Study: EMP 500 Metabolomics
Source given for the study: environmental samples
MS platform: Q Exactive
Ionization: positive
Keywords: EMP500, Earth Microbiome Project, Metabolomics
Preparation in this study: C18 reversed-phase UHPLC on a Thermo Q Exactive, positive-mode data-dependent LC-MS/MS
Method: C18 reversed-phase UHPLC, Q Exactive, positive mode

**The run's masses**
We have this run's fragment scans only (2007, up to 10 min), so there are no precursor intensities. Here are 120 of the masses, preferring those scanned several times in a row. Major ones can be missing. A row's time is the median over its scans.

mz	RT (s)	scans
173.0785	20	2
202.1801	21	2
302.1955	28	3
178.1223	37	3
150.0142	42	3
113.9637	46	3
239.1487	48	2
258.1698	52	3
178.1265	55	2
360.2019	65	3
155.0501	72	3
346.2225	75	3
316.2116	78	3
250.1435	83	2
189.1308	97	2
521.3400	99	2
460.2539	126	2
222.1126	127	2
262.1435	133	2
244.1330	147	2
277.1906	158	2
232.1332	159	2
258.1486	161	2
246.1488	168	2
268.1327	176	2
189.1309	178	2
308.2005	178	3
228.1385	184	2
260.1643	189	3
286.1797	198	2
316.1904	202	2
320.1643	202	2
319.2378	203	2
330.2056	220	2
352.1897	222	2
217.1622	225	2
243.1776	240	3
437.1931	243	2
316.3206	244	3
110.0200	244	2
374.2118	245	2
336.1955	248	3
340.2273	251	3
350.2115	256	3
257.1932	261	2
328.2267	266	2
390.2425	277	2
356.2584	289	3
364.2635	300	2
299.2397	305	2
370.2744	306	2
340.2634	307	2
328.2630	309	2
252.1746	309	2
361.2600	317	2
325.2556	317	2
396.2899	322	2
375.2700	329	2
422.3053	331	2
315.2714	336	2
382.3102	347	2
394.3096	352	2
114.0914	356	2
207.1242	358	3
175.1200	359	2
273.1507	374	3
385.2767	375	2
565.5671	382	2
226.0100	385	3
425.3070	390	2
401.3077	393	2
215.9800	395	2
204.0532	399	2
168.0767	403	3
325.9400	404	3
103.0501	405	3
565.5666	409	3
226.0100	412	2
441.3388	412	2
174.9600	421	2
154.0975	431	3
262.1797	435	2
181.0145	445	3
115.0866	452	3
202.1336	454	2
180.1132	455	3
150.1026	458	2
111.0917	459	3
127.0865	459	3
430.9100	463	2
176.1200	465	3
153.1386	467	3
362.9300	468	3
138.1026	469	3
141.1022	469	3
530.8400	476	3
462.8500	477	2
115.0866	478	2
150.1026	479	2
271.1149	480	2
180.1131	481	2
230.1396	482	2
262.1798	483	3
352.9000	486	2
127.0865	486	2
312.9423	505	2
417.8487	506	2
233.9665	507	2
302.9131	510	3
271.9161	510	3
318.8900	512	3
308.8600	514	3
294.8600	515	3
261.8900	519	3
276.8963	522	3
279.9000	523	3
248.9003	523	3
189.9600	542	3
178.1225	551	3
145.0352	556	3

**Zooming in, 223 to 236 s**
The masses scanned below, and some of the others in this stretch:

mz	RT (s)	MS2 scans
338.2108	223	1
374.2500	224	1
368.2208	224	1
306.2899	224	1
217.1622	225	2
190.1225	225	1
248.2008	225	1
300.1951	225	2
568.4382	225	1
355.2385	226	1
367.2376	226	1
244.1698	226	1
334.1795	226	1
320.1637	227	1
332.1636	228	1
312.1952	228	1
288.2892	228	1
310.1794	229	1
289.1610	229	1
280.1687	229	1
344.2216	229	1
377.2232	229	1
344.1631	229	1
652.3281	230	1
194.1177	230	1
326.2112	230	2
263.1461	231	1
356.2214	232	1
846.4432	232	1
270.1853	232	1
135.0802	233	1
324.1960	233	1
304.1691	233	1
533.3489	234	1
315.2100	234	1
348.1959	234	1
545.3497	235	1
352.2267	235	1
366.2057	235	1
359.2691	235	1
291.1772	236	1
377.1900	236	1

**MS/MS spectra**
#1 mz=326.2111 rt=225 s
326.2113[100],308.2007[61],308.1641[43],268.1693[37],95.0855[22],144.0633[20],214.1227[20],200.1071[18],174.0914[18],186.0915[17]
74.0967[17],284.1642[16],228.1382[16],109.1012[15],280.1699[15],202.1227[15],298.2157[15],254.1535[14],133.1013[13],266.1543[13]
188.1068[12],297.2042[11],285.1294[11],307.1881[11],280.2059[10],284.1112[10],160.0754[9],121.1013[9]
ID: Likely formula C21H27NO2 ([M+H]+, ion C21H28NO2+). Confidence 0.79.
Peak assignments:
- 74.0967 = C4H12N+
- 95.0855 = C7H11+
- 109.1012 = C8H13+
- 121.1013 = C9H13+
- 133.1013 = C10H13+
- 160.0754 = C10H10NO+
- 174.0914 = C11H12NO+
- 186.0915 = C12H12NO+
- 188.1068 = C12H14NO+
- 200.1071 = C13H14NO+
- 202.1227 = C13H16NO+
- 214.1227 = C14H16NO+
- 228.1382 = C15H18NO+ loss of C6H10O
- 254.1535 = C17H20NO+ loss of C4H8O
- 266.1543 = C18H20NO+ loss of C3H8O
- 268.1693 = C18H22NO+ loss of C3H6O
- 280.1699 = C19H22NO+ loss of C2H6O
- 280.2059 = C20H26N+ loss of CH2O2
- 284.1642 = C18H22NO2+ loss of C3H6
- 298.2157 = C20H28NO+ loss of CO
- 308.2007 = C21H26NO+ loss of H2O
- 326.2113 = C21H28NO2+ precursor

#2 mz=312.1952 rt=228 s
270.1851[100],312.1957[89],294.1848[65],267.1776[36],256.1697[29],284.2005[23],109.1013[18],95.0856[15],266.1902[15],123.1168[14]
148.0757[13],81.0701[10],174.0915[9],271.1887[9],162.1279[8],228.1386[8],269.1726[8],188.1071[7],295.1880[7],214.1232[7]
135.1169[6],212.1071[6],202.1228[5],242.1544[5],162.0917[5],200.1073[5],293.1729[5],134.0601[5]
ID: Tentative composition C20H26NO2+. Confidence 0.72.
Peak assignments:
- 81.0701 = C6H9+
- 95.0856 = C7H11+
- 109.1013 = C8H13+
- 123.1168 = C9H15+
- 134.0601 = C8H8NO+
- 135.1169 = C10H15+
- 148.0757 = C9H10NO+
- 162.0917 = C10H12NO+
- 162.1279 = C11H16N+
- 174.0915 = C11H12NO+
- 188.1071 = C12H14NO+
- 200.1073 = C13H14NO+
- 202.1228 = C13H16NO+
- 212.1071 = C14H14NO+
- 214.1232 = C14H16NO+ loss of C6H10O
- 228.1386 = C15H18NO+ loss of C5H8O
- 242.1544 = C16H20NO+ loss of C4H6O
- 256.1697 = C17H22NO+ loss of C3H4O
- 266.1902 = C19H24N+ loss of CH2O2
- 270.1851 = C18H24NO+ loss of C2H2O
- 284.2005 = C19H26NO+ loss of CO
- 294.1848 = C20H24NO+ loss of H2O
- 312.1957 = C20H26NO2+ precursor

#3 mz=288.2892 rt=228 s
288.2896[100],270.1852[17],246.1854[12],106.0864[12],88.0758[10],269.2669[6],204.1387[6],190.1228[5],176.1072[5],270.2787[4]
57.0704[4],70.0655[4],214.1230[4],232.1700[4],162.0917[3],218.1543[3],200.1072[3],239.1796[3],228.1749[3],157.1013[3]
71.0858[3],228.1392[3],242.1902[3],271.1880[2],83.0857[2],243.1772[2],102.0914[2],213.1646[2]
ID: Tentative composition C17H38NO2+.

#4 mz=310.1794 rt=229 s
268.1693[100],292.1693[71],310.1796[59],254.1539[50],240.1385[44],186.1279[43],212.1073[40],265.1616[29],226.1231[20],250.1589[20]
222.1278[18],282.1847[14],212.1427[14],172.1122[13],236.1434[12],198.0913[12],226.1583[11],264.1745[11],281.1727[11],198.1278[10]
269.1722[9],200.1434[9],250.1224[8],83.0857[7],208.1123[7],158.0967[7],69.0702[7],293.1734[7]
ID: Tentative composition C20H24NO2+. Confidence 0.84.
Peak assignments:
- 69.0702 = C5H9+
- 83.0857 = C6H11+
- 158.0967 = C11H12N+
- 172.1122 = C12H14N+
- 186.1279 = C13H16N+
- 198.0913 = C13H12NO+
- 198.1278 = C14H16N+
- 200.1434 = C14H18N+
- 208.1123 = C15H14N+
- 212.1073 = C14H14NO+ loss of C6H10O
- 212.1427 = C15H18N+ loss of C5H6O2
- 222.1278 = C16H16N+ loss of C4H8O2
- 226.1231 = C15H16NO+ loss of C5H8O
- 226.1583 = C16H20N+ loss of C4H4O2
- 236.1434 = C17H18N+ loss of C3H6O2
- 240.1385 = C16H18NO+ loss of C4H6O
- 250.1224 = C17H16NO+ loss of C3H8O
- 250.1589 = C18H20N+ loss of C2H4O2
- 254.1539 = C17H20NO+ loss of C3H4O
- 264.1745 = C19H22N+ loss of CH2O2
- 268.1693 = C18H22NO+ loss of C2H2O
- 282.1847 = C19H24NO+ loss of CO
- 292.1693 = C20H22NO+ loss of H2O
- 310.1796 = C20H24NO2+ precursor

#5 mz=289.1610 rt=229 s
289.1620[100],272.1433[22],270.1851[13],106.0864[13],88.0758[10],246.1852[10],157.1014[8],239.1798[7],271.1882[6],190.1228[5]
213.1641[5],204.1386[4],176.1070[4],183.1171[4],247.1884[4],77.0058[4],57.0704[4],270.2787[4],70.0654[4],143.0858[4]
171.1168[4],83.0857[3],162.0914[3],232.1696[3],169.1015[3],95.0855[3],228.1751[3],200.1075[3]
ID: Fragments with one fitting formula: 171.1168 C13H15+, 169.1015 C13H13+, 157.1014 C12H13+, 143.0858 C11H11+, 106.0864 C4H12NO2+, 95.0855 C7H11+, 88.0758 C4H10NO+, 83.0857 C6H11+, 70.0654 C4H8N+, 57.0704 C4H9+. Commonly read as 70.0654 (proline immonium), though other structures fit.

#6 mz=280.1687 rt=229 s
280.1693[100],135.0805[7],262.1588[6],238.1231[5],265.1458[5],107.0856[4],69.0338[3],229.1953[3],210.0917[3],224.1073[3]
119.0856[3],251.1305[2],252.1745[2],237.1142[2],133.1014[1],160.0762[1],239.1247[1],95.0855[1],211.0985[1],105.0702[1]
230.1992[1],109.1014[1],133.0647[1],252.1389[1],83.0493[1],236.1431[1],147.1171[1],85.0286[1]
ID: Tentative composition C19H22NO+. Confidence 0.59.
Peak assignments:
- 69.0338 = C4H5O+
- 83.0493 = C5H7O+
- 95.0855 = C7H11+
- 105.0702 = C8H9+
- 107.0856 = C8H11+
- 109.1014 = C8H13+
- 119.0856 = C9H11+
- 133.0647 = C9H9O+
- 133.1014 = C10H13+
- 135.0805 = C9H11O+
- 147.1171 = C11H15+
- 160.0762 = C10H10NO+
- 210.0917 = C14H12NO+ loss of C5H10
- 211.0985 = C14H13NO+•
- 224.1073 = C15H14NO+ loss of C4H8
- 236.1431 = C17H18N+ loss of C2H4O
- 237.1142 = C16H15NO+•
- 238.1231 = C16H16NO+ loss of C3H6
- 251.1305 = C17H17NO+•
- 252.1389 = C17H18NO+ loss of C2H4
- 252.1745 = C18H22N+ loss of CO
- 262.1588 = C19H20N+ loss of H2O
- 265.1458 = C18H19NO+•
- 280.1693 = C19H22NO+ precursor

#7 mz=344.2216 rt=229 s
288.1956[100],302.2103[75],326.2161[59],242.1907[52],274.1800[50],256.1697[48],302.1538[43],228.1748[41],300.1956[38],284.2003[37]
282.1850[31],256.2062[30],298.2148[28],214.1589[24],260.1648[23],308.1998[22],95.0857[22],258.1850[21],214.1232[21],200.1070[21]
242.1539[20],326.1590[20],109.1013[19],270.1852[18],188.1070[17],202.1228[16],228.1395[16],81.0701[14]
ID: Likely formula C21H29NO3 ([M+H]+, ion C21H30NO3+). Confidence 0.72.
Peak assignments:
- 81.0701 = C6H9+
- 95.0857 = C7H11+
- 109.1013 = C8H13+
- 188.1070 = C12H14NO+
- 200.1070 = C13H14NO+
- 202.1228 = C13H16NO+
- 214.1232 = C14H16NO+
- 214.1589 = C15H20N+
- 228.1395 = C15H18NO+
- 228.1748 = C16H22N+
- 242.1539 = C16H20NO+
- 242.1907 = C17H24N+
- 256.1697 = C17H22NO+ loss of C4H8O2
- 256.2062 = C18H26N+ loss of C3H4O3
- 258.1850 = C17H24NO+ loss of C4H6O2
- 260.1648 = C16H22NO2+ loss of C5H8O
- 270.1852 = C18H24NO+ loss of C3H6O2
- 274.1800 = C17H24NO2+ loss of C4H6O
- 282.1850 = C19H24NO+ loss of C2H6O2
- 284.2003 = C19H26NO+ loss of C2H4O2
- 288.1956 = C18H26NO2+ loss of C3H4O
- 300.1956 = C19H26NO2+ loss of C2H4O
- 308.1998 = C21H26NO+ loss of 2 H2O

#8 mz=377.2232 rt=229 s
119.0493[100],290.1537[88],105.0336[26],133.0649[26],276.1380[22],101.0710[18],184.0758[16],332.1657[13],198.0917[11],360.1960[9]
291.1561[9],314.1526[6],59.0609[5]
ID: Ranked ion formulas (unconfirmed): C24H29N2O2+, score 0.76; C16H33N4O4S+, score 0.24. Top candidate: [M+H]+ of C24H28N2O2. Under C24H29N2O2+: fragment formulas: 360.1960 C24H26NO2+, 332.1657 C22H22NO2+, 290.1537 C20H20NO+, 276.1380 C19H18NO+, 198.0917 C13H12NO+, 184.0758 C12H10NO+, 133.0649 C9H9O+, 119.0493 C8H7O+, 105.0336 C7H5O+, 101.0710 C4H9N2O+, 59.0609 C2H7N2+. Neutral losses: C2H7N to 332.1657.

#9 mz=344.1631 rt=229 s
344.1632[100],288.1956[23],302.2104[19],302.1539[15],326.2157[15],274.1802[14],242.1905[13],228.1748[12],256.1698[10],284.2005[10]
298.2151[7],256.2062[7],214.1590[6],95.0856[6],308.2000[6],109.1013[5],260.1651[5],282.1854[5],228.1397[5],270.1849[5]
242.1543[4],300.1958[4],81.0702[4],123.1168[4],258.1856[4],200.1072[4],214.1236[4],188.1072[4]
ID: Neutral losses: C2H2O to 302.1539. Fragments with one fitting formula: 123.1168 C9H15+, 109.1013 C8H13+, 95.0856 C7H11+, 81.0702 C6H9+.

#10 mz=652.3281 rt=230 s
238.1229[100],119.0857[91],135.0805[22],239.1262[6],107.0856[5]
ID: Fragments with one fitting formula: 135.0805 C9H11O+, 119.0857 C9H11+, 107.0856 C8H11+.

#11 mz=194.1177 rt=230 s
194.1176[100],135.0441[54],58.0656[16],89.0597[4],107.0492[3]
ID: Likely formula C11H16NO2 ([M]+, ion C11H16NO2+). Confidence 0.87.
Peak assignments:
- 58.0656 = C3H8N+
- 107.0492 = C7H7O+ loss of C4H9NO
- 135.0441 = C8H7O2+ loss of C3H9N
- 194.1176 = C11H16NO2+ precursor
Ranked candidates for C11H16NO2 [M]+:
- 0.57 (4-carboxyphenyl)methyl-trimethylazanium, C[N+](C)(C)Cc1ccc(C(=O)O)cc1
- 0.06 (3-carboxyphenyl)methyl-trimethylazanium, C[N+](C)(C)Cc1cccc(C(=O)O)c1
- 0.37 other

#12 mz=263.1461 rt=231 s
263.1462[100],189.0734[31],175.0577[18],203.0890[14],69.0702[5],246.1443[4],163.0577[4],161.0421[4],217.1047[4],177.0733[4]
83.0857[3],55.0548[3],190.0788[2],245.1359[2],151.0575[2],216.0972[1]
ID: Likely formula C16H22OS ([M+H]+, ion C16H23OS+). Confidence 0.79.
Peak assignments:
- 55.0548 = C4H7+
- 69.0702 = C5H9+
- 83.0857 = C6H11+
- 151.0575 = C9H11S+
- 161.0421 = C10H9S+
- 163.0577 = C10H11S+
- 175.0577 = C11H11S+ loss of C5H12O
- 177.0733 = C11H13S+ loss of C5H10O
- 189.0734 = C12H13S+ loss of C4H10O
- 203.0890 = C13H15S+ loss of C3H8O
- 217.1047 = C14H17S+ loss of C2H6O
- 245.1359 = C16H21S+ loss of H2O
- 246.1443 = C16H22S+•
- 263.1462 = C16H23OS+ precursor
Ranked candidates for C16H22OS [M+H]+:
- 0.11 CC1(C)CCCC2(C)c3ccccc3S(=O)CC12 (in silico)
- 0.89 other

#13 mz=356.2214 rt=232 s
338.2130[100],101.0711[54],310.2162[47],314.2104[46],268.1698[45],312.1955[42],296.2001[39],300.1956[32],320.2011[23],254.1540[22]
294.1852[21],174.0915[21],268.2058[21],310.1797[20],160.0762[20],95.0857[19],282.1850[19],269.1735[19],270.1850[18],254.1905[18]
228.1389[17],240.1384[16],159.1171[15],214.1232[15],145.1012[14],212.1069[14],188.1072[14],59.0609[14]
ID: Neutral losses: 2 H2O to 320.2011, C2H2O to 314.2104, CH2O2 to 310.2162, C2H4O2 to 296.2001. Fragments with one fitting formula: 159.1171 C12H15+, 145.1012 C11H13+, 101.0711 C4H9N2O+, 95.0857 C7H11+, 59.0609 C2H7N2+.

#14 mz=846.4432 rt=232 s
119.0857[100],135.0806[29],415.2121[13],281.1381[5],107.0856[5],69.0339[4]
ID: Tentative composition C48H64NO12+. This ion alone may not settle the call. Confidence 0.71.
Peak assignments:
- 69.0339 = C4H5O+
- 107.0856 = C8H11+
- 119.0857 = C9H11+
- 135.0806 = C9H11O+
- 281.1381 = C15H21O5+
- 415.2121 = C24H31O6+

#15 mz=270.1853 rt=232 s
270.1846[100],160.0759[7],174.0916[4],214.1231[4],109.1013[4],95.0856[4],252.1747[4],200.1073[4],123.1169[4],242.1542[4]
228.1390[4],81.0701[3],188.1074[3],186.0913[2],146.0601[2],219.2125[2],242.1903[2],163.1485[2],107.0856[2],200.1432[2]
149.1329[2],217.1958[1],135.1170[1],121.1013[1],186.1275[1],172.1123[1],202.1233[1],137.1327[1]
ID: Composition C18H24NO+; not identified further. Confidence 0.98.
Peak assignments:
- 81.0701 = C6H9+
- 95.0856 = C7H11+
- 107.0856 = C8H11+
- 109.1013 = C8H13+
- 121.1013 = C9H13+
- 123.1169 = C9H15+
- 135.1170 = C10H15+
- 137.1327 = C10H17+
- 146.0601 = C9H8NO+
- 149.1329 = C11H17+
- 160.0759 = C10H10NO+
- 163.1485 = C12H19+
- 172.1123 = C12H14N+ loss of C6H10O
- 174.0916 = C11H12NO+ loss of C7H12
- 186.0913 = C12H12NO+ loss of C6H12
- 186.1275 = C13H16N+ loss of C5H8O
- 188.1074 = C12H14NO+ loss of C6H10
- 200.1073 = C13H14NO+ loss of C5H10
- 200.1432 = C14H18N+ loss of C4H6O
- 202.1233 = C13H16NO+ loss of C5H8
- 214.1231 = C14H16NO+ loss of C4H8
- 228.1390 = C15H18NO+ loss of C3H6
- 242.1542 = C16H20NO+ loss of C2H4
- 242.1903 = C17H24N+ loss of CO
- 252.1747 = C18H22N+ loss of H2O
- 270.1846 = C18H24NO+ precursor

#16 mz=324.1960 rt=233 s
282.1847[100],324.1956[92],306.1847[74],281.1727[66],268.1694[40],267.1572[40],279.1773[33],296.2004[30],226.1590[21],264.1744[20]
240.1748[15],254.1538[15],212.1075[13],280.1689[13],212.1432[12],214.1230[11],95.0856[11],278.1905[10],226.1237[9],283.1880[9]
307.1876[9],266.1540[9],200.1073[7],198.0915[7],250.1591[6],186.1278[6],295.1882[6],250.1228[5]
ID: Likely formula C21H25NO2 ([M+H]+, ion C21H26NO2+). Confidence 0.84.
Peak assignments:
- 95.0856 = C7H11+
- 186.1278 = C13H16N+
- 198.0915 = C13H12NO+
- 200.1073 = C13H14NO+
- 212.1075 = C14H14NO+
- 212.1432 = C15H18N+
- 214.1230 = C14H16NO+
- 226.1237 = C15H16NO+ loss of C6H10O
- 226.1590 = C16H20N+ loss of C5H6O2
- 240.1748 = C17H22N+ loss of C4H4O2
- 250.1228 = C17H16NO+ loss of C4H10O
- 250.1591 = C18H20N+ loss of C3H6O2
- 254.1538 = C17H20NO+ loss of C4H6O
- 264.1744 = C19H22N+ loss of C2H4O2
- 266.1540 = C18H20NO+ loss of C3H6O
- 268.1694 = C18H22NO+ loss of C3H4O
- 278.1905 = C20H24N+ loss of CH2O2
- 280.1689 = C19H22NO+ loss of C2H4O
- 282.1847 = C19H24NO+ loss of C2H2O
- 296.2004 = C20H26NO+ loss of CO
- 306.1847 = C21H24NO+ loss of H2O
- 324.1956 = C21H26NO2+ precursor

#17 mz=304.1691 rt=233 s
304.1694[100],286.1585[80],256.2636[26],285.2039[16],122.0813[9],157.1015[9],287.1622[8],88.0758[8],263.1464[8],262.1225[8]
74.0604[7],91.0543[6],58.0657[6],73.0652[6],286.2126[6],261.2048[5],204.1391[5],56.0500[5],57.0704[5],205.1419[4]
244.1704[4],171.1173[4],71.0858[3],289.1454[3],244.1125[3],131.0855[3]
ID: Neutral losses: H2O to 286.1585. Fragments with one fitting formula: 157.1015 C12H13+, 122.0813 C4H12NO3+, 91.0543 C7H7+, 88.0758 C4H10NO+, 74.0604 C3H8NO+, 73.0652 C4H9O+, 58.0657 C3H8N+, 57.0704 C4H9+, 56.0500 C3H6N+.

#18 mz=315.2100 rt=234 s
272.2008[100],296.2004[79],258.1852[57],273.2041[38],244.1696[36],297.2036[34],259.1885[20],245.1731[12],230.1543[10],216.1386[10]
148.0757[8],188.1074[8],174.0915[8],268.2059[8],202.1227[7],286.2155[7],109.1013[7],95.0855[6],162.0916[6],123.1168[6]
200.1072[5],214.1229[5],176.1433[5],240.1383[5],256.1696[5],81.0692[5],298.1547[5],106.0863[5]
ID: Fragments with one fitting formula: 123.1168 C9H15+, 109.1013 C8H13+, 95.0855 C7H11+.

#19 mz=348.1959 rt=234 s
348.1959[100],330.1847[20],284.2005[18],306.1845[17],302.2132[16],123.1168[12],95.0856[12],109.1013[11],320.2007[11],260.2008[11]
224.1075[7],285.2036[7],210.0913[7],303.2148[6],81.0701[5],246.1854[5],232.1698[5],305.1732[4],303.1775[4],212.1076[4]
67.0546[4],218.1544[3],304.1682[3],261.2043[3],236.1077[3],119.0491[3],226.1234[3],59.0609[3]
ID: Tentative composition C23H26NO2+. Confidence 0.72.
Peak assignments:
- 67.0546 = C5H7+
- 81.0701 = C6H9+
- 95.0856 = C7H11+
- 109.1013 = C8H13+
- 119.0491 = C8H7O+
- 123.1168 = C9H15+
- 210.0913 = C14H12NO+
- 212.1076 = C14H14NO+
- 218.1544 = C14H20NO+
- 224.1075 = C15H14NO+
- 226.1234 = C15H16NO+
- 232.1698 = C15H22NO+
- 236.1077 = C16H14NO+
- 306.1845 = C21H24NO+ loss of C2H2O
- 320.2007 = C22H26NO+ loss of CO
- 330.1847 = C23H24NO+ loss of H2O
- 348.1959 = C23H26NO2+ precursor

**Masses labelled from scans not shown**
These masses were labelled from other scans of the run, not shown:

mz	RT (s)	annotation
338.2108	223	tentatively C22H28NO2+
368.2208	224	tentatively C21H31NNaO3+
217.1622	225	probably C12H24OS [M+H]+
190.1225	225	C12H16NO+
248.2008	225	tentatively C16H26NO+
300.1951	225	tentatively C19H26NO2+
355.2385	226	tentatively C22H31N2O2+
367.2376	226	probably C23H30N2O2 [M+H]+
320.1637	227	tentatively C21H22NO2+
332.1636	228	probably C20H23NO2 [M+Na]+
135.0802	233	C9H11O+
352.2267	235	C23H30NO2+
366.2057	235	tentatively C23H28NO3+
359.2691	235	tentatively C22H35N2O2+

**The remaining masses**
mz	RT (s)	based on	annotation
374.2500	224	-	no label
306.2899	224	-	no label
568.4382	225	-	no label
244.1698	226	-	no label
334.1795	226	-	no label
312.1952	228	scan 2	tentatively C20H26NO2+
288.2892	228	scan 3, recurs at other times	tentatively C17H38NO2+ (perhaps background, or a peak's tail)
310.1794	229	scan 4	tentatively C20H24NO2+
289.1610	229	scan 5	no label
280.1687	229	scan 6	tentatively C19H22NO+
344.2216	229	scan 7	probably C21H29NO3 [M+H]+
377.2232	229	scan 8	no label
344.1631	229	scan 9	no label
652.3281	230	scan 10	no label
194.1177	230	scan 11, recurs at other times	probably C11H16NO2 [M]+ (perhaps background, or a peak's tail)
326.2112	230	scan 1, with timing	probably [M+H-H2O]+ of the molecule that gives 344.2216 (C21H29NO3)
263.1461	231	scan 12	probably C16H22OS [M+H]+
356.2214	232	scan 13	no label
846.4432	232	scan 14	tentatively C48H64NO12+
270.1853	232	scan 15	C18H24NO+
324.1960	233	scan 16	probably C21H25NO2 [M+H]+
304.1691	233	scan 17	no label
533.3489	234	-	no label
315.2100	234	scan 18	no label
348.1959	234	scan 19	tentatively C23H26NO2+
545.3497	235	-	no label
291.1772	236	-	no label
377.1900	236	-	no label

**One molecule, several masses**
- At 229 s, 2 masses probably come from one molecule, C21H29NO3: 344.2216 [M+H]+ and 326.2112 [M+H-H2O]+.